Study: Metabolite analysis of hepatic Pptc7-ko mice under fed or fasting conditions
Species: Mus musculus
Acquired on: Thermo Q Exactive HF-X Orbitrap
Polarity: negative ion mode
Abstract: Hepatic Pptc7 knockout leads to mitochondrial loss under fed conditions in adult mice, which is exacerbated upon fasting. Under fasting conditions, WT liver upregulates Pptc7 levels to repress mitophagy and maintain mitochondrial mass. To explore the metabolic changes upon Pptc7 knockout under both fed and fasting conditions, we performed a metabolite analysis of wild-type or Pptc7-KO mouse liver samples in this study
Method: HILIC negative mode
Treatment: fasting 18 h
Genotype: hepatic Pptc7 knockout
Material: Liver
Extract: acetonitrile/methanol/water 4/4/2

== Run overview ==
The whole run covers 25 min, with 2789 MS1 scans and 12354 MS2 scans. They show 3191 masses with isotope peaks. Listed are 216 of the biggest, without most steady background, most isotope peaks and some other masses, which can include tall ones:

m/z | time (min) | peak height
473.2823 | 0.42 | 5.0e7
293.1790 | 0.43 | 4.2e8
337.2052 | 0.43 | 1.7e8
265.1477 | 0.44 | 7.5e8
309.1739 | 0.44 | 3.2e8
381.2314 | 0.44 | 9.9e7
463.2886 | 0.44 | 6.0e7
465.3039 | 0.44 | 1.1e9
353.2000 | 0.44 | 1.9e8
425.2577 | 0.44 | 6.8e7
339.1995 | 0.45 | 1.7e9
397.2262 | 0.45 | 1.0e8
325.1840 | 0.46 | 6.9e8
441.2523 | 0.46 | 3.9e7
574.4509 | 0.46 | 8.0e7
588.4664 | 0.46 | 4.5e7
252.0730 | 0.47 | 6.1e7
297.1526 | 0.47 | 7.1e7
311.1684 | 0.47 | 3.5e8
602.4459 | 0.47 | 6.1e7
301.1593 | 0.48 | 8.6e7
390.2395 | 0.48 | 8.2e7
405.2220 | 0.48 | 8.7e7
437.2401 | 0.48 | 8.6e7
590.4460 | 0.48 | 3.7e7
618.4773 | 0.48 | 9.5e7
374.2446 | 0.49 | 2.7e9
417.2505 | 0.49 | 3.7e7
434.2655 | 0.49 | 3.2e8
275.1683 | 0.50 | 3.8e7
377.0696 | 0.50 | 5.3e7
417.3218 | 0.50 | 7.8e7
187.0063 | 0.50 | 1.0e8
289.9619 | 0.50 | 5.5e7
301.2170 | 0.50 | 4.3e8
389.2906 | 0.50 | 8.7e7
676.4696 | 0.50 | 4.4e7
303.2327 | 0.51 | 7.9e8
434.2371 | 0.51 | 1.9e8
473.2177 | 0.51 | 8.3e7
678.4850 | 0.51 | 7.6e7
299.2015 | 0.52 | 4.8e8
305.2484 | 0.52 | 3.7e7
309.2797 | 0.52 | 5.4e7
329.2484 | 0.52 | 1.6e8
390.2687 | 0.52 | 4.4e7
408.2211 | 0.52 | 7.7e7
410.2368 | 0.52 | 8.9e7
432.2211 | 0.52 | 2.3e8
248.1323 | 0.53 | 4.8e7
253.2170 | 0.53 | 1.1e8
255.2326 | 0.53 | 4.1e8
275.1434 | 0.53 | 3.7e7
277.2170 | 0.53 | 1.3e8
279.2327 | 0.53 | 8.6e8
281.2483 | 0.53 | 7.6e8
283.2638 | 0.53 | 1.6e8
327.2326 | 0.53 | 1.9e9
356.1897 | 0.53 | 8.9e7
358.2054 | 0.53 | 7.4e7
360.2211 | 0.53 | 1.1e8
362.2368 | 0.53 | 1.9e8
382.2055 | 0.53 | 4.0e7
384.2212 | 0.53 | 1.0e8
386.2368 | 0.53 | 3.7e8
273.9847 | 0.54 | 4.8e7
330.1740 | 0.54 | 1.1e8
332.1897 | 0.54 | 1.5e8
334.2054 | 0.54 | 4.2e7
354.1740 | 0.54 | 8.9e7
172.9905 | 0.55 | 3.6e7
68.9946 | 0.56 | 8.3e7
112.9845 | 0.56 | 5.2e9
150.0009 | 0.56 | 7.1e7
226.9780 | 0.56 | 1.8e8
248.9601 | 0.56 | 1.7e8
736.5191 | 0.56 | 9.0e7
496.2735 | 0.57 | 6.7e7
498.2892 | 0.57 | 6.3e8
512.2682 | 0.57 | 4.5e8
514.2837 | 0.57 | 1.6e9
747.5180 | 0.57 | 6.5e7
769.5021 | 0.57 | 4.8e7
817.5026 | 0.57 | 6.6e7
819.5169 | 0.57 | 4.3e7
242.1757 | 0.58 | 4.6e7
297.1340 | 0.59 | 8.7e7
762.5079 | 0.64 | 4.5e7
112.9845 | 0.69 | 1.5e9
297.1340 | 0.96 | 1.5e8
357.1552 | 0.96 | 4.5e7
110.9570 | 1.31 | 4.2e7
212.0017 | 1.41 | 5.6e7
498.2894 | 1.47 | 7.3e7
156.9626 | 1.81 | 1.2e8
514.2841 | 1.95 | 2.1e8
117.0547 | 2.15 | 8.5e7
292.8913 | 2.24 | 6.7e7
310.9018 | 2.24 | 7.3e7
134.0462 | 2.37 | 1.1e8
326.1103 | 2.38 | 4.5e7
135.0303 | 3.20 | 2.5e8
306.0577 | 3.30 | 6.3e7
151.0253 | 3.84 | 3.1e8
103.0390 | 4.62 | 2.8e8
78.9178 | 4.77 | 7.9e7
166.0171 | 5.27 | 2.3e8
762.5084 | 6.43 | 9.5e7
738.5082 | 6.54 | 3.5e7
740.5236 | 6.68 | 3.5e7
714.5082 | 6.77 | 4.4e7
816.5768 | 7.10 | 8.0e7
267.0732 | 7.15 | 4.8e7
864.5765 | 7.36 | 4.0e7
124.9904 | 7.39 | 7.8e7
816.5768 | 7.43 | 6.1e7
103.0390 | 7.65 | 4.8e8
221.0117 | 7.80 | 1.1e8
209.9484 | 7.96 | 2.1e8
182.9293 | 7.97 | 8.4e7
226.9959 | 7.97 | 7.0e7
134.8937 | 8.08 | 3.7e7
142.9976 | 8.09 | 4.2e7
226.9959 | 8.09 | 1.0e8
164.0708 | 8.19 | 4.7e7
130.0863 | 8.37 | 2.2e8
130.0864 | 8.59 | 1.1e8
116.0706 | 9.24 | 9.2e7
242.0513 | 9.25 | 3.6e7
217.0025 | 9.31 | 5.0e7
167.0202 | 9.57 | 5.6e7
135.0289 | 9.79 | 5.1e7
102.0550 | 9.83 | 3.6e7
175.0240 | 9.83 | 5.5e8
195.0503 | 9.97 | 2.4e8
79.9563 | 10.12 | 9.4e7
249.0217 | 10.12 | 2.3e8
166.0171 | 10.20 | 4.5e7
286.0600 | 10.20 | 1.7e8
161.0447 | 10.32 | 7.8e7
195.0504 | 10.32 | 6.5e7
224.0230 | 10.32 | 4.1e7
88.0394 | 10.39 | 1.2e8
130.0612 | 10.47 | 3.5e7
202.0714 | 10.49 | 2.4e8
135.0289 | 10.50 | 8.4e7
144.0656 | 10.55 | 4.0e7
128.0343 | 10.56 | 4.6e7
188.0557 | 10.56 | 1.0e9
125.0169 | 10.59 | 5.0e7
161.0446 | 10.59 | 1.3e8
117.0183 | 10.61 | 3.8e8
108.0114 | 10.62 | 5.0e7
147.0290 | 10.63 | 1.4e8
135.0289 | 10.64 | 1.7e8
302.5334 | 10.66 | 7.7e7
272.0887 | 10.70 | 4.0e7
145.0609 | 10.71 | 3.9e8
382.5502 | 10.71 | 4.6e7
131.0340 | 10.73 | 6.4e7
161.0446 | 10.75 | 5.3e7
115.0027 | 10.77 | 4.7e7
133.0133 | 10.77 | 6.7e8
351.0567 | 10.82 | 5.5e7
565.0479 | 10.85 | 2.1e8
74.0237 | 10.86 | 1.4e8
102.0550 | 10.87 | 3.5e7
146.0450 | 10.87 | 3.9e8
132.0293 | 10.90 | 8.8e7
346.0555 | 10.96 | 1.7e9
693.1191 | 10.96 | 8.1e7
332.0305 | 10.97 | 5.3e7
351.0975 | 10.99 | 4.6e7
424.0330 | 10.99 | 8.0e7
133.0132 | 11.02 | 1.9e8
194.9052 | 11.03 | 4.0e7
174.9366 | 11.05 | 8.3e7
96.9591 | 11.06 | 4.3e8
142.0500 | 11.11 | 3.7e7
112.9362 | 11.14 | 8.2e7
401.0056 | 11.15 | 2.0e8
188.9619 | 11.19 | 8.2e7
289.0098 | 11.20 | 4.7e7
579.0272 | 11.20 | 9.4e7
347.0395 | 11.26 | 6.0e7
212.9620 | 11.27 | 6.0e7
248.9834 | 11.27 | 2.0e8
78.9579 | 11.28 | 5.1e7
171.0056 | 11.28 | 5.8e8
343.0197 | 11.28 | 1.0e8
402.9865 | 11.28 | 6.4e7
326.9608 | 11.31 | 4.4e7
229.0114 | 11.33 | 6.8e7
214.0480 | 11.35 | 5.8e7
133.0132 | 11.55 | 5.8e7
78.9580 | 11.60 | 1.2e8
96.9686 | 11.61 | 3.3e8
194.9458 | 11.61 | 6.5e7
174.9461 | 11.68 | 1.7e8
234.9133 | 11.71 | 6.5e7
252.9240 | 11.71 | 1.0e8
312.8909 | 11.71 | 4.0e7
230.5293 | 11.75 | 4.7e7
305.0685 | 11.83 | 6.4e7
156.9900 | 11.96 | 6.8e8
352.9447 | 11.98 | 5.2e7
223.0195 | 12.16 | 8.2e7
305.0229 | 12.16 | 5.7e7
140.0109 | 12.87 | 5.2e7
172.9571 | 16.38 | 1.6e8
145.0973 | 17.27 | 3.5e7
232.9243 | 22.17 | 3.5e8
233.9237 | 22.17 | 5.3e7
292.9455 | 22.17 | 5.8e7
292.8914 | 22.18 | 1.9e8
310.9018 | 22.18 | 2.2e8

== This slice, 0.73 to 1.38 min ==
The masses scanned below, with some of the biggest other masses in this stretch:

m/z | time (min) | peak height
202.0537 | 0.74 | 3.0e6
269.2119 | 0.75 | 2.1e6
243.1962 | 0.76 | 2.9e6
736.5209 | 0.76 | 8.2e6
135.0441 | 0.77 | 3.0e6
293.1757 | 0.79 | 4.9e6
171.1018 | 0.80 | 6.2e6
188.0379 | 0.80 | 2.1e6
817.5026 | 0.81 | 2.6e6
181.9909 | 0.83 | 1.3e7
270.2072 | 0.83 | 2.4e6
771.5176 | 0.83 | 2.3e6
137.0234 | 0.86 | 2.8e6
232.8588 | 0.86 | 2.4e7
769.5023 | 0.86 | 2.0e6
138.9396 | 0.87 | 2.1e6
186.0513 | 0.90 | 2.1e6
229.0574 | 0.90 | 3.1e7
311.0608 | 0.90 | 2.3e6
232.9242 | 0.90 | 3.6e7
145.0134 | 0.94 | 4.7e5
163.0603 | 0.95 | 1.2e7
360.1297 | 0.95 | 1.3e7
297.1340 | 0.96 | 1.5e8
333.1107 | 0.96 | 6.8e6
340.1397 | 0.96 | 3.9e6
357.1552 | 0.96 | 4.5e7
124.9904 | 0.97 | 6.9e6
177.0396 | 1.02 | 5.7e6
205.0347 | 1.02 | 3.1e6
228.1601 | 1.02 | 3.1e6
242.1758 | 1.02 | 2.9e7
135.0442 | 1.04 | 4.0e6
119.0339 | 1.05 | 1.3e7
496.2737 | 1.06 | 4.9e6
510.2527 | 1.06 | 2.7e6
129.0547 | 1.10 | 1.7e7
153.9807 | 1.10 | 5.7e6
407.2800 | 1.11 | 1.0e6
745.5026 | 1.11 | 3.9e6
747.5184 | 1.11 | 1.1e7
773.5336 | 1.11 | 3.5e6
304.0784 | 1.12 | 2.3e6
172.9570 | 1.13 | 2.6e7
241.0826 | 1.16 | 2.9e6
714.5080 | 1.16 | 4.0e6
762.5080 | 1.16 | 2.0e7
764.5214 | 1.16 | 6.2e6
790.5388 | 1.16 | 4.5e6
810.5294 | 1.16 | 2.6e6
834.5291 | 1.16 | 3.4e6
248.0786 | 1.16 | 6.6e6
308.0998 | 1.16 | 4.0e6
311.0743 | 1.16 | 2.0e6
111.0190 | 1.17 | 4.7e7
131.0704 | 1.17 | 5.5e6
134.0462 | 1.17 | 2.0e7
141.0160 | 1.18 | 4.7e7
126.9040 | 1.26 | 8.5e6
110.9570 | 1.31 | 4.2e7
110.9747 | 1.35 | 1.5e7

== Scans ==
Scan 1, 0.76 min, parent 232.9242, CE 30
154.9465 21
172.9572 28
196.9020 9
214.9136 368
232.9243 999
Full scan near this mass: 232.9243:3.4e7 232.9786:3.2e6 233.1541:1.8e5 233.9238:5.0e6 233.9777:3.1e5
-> Likely inorganic or metal-containing ion. (p = 0.80)

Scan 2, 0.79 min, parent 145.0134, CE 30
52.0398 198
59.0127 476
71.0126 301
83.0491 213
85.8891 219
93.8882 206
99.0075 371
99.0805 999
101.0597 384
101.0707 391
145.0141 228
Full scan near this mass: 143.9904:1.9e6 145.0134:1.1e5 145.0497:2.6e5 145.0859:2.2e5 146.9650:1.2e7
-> Composition C5H5O5-; not identified further. The spectrum may be mixed.

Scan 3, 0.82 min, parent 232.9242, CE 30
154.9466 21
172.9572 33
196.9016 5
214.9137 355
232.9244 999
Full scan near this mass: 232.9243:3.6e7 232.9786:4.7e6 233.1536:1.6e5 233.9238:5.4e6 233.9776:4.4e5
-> Likely inorganic or metal-containing ion. (p = 0.80)

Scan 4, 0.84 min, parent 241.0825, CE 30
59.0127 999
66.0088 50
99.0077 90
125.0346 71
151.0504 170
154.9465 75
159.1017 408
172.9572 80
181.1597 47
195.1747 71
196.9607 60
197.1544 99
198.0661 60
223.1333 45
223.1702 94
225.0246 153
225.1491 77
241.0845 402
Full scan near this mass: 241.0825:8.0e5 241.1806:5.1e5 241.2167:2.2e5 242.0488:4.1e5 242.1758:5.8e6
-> [M-H]- of C10H14N2O5; best candidate, uncertain: Thymidine, Cc1cn(C2CC(O)C(CO)O2)c(=O)[nH]c1=O. (p = 0.61) Likely class: Pyrimidine nucleosides. The spectrum may be mixed.
Candidates for C10H14N2O5 [M-H]-, with the chance of each:
  61% Thymidine, Cc1cn(C2CC(O)C(CO)O2)c(=O)[nH]c1=O
  3% COc1ccn(C2CC(O)C(CO)O2)c(=O)n1
  36% not listed
Fragment ions:
  151.0504 = C7H7N2O2- loss of C3H6O3
  125.0346 = C5H5N2O2- loss of C5H8O3
  99.0077 = C4H3O3- loss of C6H10N2O2
  59.0127 = C2H3O2- loss of C8H10N2O3

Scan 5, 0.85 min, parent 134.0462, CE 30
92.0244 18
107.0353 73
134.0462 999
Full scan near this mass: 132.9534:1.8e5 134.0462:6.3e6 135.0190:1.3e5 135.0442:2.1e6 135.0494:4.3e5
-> Composition C4H8NO4-; not identified further. Possibly formed in the source.

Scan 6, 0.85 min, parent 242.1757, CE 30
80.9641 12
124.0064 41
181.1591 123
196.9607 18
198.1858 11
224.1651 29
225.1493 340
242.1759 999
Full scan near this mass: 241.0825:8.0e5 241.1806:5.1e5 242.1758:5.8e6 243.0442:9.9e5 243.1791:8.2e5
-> Best ion formula, uncertain: C13H24NO3-. This spectrum alone may not be enough to confirm it.

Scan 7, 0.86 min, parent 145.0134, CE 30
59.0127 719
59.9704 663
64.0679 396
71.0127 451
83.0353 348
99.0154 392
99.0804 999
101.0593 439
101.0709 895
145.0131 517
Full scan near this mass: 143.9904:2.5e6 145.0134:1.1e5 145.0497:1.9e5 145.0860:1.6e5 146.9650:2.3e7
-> Best ion formula, uncertain: C5H5O5-. A better scan would help confirm this. The spectrum may be mixed.

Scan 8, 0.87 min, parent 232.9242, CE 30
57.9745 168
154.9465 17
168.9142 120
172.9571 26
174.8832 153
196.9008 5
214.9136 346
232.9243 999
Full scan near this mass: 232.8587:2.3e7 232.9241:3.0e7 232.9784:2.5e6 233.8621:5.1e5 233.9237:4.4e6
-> Likely inorganic or metal-containing ion. A better scan would help confirm this. (p = 0.78)

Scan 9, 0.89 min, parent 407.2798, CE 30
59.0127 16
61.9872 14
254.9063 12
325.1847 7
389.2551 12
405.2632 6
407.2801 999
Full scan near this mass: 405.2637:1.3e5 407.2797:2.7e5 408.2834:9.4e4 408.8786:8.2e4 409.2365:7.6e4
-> Best ion formula, uncertain: C24H39O5-. A better scan would help confirm this.

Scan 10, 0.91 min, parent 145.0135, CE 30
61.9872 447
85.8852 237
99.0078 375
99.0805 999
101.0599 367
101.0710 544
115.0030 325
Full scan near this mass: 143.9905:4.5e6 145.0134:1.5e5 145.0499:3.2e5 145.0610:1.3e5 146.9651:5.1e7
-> Best ion formula, uncertain: C5H5O5-. A better scan would help confirm this. The spectrum may be mixed.

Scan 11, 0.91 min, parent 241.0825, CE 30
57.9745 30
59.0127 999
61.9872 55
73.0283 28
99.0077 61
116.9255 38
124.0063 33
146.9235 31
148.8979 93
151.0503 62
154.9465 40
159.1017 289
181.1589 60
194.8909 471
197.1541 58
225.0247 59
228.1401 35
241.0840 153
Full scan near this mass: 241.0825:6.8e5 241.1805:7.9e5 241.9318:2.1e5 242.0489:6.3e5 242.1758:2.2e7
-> [M-H]- of C10H14N2O5; best candidate, uncertain: Thymidine, Cc1cn(C2CC(O)C(CO)O2)c(=O)[nH]c1=O. (p = 0.60) The spectrum may be mixed.
Candidates for C10H14N2O5 [M-H]-, with the chance of each:
  60% Thymidine, Cc1cn(C2CC(O)C(CO)O2)c(=O)[nH]c1=O
  3% COc1ccn(C2CC(O)C(CO)O2)c(=O)n1
  37% not listed
Fragment ions:
  241.0840 = C10H13N2O5- precursor
  151.0503 = C7H7N2O2- loss of C3H6O3
  99.0077 = C4H3O3- loss of C6H10N2O2
  59.0127 = C2H3O2- loss of C8H10N2O3

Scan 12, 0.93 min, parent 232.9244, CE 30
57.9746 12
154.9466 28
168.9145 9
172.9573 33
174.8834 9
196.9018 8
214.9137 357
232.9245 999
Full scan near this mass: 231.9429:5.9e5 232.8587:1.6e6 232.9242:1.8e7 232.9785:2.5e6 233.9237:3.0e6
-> Likely inorganic or metal-containing ion. (p = 0.80)

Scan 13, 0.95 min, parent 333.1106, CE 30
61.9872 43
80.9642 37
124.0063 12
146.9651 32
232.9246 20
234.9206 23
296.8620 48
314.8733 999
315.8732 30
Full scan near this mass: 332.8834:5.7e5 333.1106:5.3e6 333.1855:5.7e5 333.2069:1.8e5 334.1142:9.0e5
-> Composition C15H22ClO6-; not identified further. Another ion of the same compound would help confirm this.

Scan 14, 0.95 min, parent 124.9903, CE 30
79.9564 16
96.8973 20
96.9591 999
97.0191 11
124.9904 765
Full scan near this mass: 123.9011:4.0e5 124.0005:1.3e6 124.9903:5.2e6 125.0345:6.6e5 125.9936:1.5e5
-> Ion C2H5O4S-, likely [M-H]- of C2H6O4S; structure open. (p = 0.85).
Candidates for C2H6O4S [M-H]-, with the chance of each:
  48% Isethionic acid, O=S(=O)(O)CCO
  18% Ethyl sulfate, CCOS(=O)(=O)O
  34% not listed
Fragment ions:
  124.9904 = C2H5O4S- precursor
  96.9591 = HO4S- loss of C2H4

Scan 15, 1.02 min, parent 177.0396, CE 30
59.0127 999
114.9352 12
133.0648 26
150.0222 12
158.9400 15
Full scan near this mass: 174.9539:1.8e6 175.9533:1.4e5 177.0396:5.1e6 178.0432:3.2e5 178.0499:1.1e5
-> Best ion formula, uncertain: C6H9O6-. (p = 0.66).
Fragment ions:
  59.0127 = C2H3O2- loss of C4H6O4

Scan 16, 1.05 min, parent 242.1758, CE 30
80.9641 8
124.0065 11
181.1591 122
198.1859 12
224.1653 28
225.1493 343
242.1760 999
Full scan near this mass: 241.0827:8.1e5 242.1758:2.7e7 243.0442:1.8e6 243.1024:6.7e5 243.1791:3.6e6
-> Best ion formula, uncertain: C13H24NO3-. This spectrum alone may not be enough to confirm it.

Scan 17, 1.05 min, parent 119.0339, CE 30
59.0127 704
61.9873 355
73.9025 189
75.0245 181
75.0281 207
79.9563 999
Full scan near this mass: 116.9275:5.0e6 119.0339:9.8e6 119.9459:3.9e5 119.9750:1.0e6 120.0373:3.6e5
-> The ion at 59.0127 would be the monomer if this is a proton-bound dimer. Mass differences fit C2H4O2 to 59.0127.

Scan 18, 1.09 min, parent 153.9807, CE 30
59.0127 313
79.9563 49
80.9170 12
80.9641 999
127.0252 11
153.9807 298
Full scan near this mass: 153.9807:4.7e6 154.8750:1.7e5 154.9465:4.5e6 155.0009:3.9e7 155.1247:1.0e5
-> Ion C2H4NO5S-, likely [M-H]- of C2H5NO5S; structure open. (p = 0.77).
Candidates for C2H5NO5S [M-H]-, with the chance of each:
  9% [(Z)-2-hydroxyethenyl] N-hydroxysulfamate, O=S(=O)(NO)OC=CO
  7% 2-amino-2-sulfoacetic acid, NC(C(=O)O)S(=O)(=O)O
  7% 3-(aminomethyl)dioxirane-3-sulfonic acid, NCC1(S(=O)(=O)O)OO1
  6% (2-amino-2-oxoethyl) hydrogen sulfate, NC(=O)COS(=O)(=O)O
  4% 2-amino-1-hydroxy-2-oxoethanesulfonic acid, NC(=O)C(O)S(=O)(=O)O
  67% not listed
Fragment ions:
  153.9807 = C2H4NO5S- precursor
  80.9641 = HO3S- loss of C2H3NO2
  59.0127 = C2H3O2- loss of HNO3S

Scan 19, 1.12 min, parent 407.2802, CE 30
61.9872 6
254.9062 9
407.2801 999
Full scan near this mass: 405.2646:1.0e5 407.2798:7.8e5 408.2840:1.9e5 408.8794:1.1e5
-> Best ion formula, uncertain: C24H39O5-. A better scan would help confirm this.

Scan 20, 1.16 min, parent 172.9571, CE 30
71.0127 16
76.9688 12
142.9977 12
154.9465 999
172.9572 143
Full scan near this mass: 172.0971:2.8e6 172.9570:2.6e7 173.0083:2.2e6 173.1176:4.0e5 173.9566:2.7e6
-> Likely inorganic or metal-containing ion. (p = 0.80)

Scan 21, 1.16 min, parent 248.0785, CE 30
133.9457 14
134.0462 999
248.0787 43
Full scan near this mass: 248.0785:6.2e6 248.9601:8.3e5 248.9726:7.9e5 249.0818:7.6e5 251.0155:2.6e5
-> Ion C10H10N5O3-, likely [M-H]- of C10H11N5O3; structure open. (p = 0.79).
Candidates for C10H11N5O3 [M-H]-, with the chance of each:
  33% Nc1ncnc2c1ncn2C1OC(CO)C2OC21
  7% 2-(6-aminopurin-9-yl)-5-methylideneoxolane-3,4-diol, C=C1OC(n2cnc3c(N)ncnc32)C(O)C1O
  60% not listed
Fragment ions:
  248.0787 = C10H10N5O3- precursor
  134.0462 = C5H4N5- loss of C5H6O3

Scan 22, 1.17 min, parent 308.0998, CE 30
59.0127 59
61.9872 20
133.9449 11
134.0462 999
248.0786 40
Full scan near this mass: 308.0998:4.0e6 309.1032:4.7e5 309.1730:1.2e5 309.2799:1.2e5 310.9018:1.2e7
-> Appears at about the same time as scan 21, and together they fit one molecule, C10H11N5O3, as [M-H]- there and [M+CH3COO]- here. That would make the ion C12H14N5O5-.
Candidates for C12H15N5O5 [M-H]-, with the chance of each:
  37% CC(=O)OCC1OC(n2cnc3c(N)ncnc32)C(O)C1O
  7% CC(=O)OC1C(CO)OC(n2cnc3c(N)ncnc32)C1O
  5% CC(=O)OC1C(O)C(CO)OC1n1cnc2c(N)ncnc21
  51% not listed
Fragment ions:
  134.0462 = C5H4N5- loss of C7H10O5
  59.0127 = C2H3O2-

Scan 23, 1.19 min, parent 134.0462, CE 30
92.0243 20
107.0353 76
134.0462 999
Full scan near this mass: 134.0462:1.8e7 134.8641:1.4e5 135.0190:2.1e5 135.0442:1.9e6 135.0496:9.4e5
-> Likely inorganic or metal-containing ion. A better scan would help confirm this. (p = 0.78)

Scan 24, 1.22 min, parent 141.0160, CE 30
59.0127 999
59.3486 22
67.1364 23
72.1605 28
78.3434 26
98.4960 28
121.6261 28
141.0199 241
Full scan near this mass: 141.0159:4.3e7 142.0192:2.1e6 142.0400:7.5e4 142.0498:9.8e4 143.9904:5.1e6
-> Best ion formula, uncertain: C4H6NaO4-. Another ion of the same compound would help confirm this. (p = 0.52).
Fragment ions:
  59.0127 = C2H3O2- loss of C2H3NaO2

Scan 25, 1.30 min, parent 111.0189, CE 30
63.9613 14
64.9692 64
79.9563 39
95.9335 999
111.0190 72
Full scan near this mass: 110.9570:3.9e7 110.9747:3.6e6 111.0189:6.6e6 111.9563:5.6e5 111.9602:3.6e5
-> Likely inorganic or metal-containing ion. (p = 0.80) The spectrum may be mixed.

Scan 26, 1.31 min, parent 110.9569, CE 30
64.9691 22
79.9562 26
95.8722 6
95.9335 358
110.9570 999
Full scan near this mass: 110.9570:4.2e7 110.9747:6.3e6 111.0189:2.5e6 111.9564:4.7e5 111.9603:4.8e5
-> Likely inorganic or metal-containing ion. A better scan would help confirm this. (p = 0.78)

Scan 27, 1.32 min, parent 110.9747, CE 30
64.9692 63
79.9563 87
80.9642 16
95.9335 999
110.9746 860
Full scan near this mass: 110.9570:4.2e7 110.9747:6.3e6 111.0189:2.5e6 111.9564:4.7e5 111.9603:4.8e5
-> Likely inorganic or metal-containing ion. (p = 0.80) The spectrum may be mixed.

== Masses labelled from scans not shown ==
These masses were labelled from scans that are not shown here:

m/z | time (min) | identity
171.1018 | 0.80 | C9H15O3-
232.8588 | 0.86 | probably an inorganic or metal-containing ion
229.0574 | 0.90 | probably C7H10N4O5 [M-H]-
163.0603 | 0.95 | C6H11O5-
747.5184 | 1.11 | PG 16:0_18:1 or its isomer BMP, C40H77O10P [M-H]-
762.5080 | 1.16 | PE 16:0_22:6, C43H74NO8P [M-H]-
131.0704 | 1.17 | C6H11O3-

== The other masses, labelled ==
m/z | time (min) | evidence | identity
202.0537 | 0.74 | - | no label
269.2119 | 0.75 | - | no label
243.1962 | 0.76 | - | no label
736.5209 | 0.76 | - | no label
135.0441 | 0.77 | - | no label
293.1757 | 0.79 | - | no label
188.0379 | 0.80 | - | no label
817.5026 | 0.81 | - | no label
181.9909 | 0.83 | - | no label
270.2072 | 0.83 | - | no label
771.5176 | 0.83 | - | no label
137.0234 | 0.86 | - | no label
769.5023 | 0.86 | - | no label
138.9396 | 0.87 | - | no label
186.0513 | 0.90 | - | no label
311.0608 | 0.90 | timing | probably [M-H+CH3COONa]- of the molecule that gives 229.0574 (C7H10N4O5)
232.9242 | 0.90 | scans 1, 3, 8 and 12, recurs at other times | probably an inorganic or metal-containing ion (perhaps background, or a peak's tail)
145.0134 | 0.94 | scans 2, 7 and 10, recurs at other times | probably C5H5O5- (the spectrum may be mixed) (perhaps background, or a peak's tail)
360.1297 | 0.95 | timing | probably [M+NO3]- of the molecule that gives 333.1107 (C15H22O6)
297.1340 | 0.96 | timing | probably [M-H]- of the molecule that gives 333.1107 (C15H22O6)
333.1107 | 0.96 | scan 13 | probably C15H22ClO6-, which with 297.1340, 357.1552 and 360.1297 fits [M+Cl]- of C15H22O6
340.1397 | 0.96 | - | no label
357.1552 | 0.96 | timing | probably [M+CH3COO]- of the molecule that gives 333.1107 (C15H22O6)
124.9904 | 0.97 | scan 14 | probably C2H6O4S [M-H]-
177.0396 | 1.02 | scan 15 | tentatively C6H9O6-
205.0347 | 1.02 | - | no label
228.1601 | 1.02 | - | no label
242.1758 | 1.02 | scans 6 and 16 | tentatively C13H24NO3-
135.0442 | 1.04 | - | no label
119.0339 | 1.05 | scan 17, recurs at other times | no label (perhaps background, or a peak's tail)
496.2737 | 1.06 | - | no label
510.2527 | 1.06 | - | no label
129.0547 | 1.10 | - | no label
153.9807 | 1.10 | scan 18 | probably C2H5NO5S [M-H]-
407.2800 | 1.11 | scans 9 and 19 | tentatively C24H39O5-
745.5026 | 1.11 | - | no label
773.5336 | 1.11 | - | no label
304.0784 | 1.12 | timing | probably [M+NO3]- of the molecule that gives 241.0826 (tentatively Thymidine)
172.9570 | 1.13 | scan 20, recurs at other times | probably an inorganic or metal-containing ion (perhaps background, or a peak's tail)
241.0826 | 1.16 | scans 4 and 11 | tentatively Thymidine, C10H14N2O5 [M-H]- (the spectrum may be mixed)
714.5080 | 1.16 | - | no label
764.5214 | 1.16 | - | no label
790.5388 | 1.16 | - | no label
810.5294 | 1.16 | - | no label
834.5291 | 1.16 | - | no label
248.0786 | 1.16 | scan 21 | probably C10H11N5O3 [M-H]-
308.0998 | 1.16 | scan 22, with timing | probably [M+CH3COO]- of the molecule that gives 248.0786 (C10H11N5O3)
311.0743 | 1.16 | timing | probably [M+NO3]- of the molecule that gives 248.0786 (C10H11N5O3)
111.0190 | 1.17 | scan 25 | probably an inorganic or metal-containing ion
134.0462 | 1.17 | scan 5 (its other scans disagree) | probably C4H8NO4-
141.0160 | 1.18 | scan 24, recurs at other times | tentatively C4H6NaO4- (perhaps background, or a peak's tail)
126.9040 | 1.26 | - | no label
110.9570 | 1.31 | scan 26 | probably an inorganic or metal-containing ion
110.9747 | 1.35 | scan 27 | probably an inorganic or metal-containing ion

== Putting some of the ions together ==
- At 0.90 min, 2 masses probably come from one molecule, C7H10N4O5: 229.0574 [M-H]- and 311.0608 [M-H+CH3COONa]-.
- At 0.96 min, 4 masses probably come from one molecule, C15H22O6: 333.1107 [M+Cl]-, 297.1340 [M-H]-, 357.1552 [M+CH3COO]- and 360.1297 [M+NO3]-.
- At 1.16 min, 2 masses probably come from one molecule, tentatively Thymidine (C10H14N2O5): 241.0826 [M-H]- and 304.0784 [M+NO3]-.
- At 1.16 min, 3 masses probably come from one molecule, C10H11N5O3: 248.0786 [M-H]-, 308.0998 [M+CH3COO]- and 311.0743 [M+NO3]-.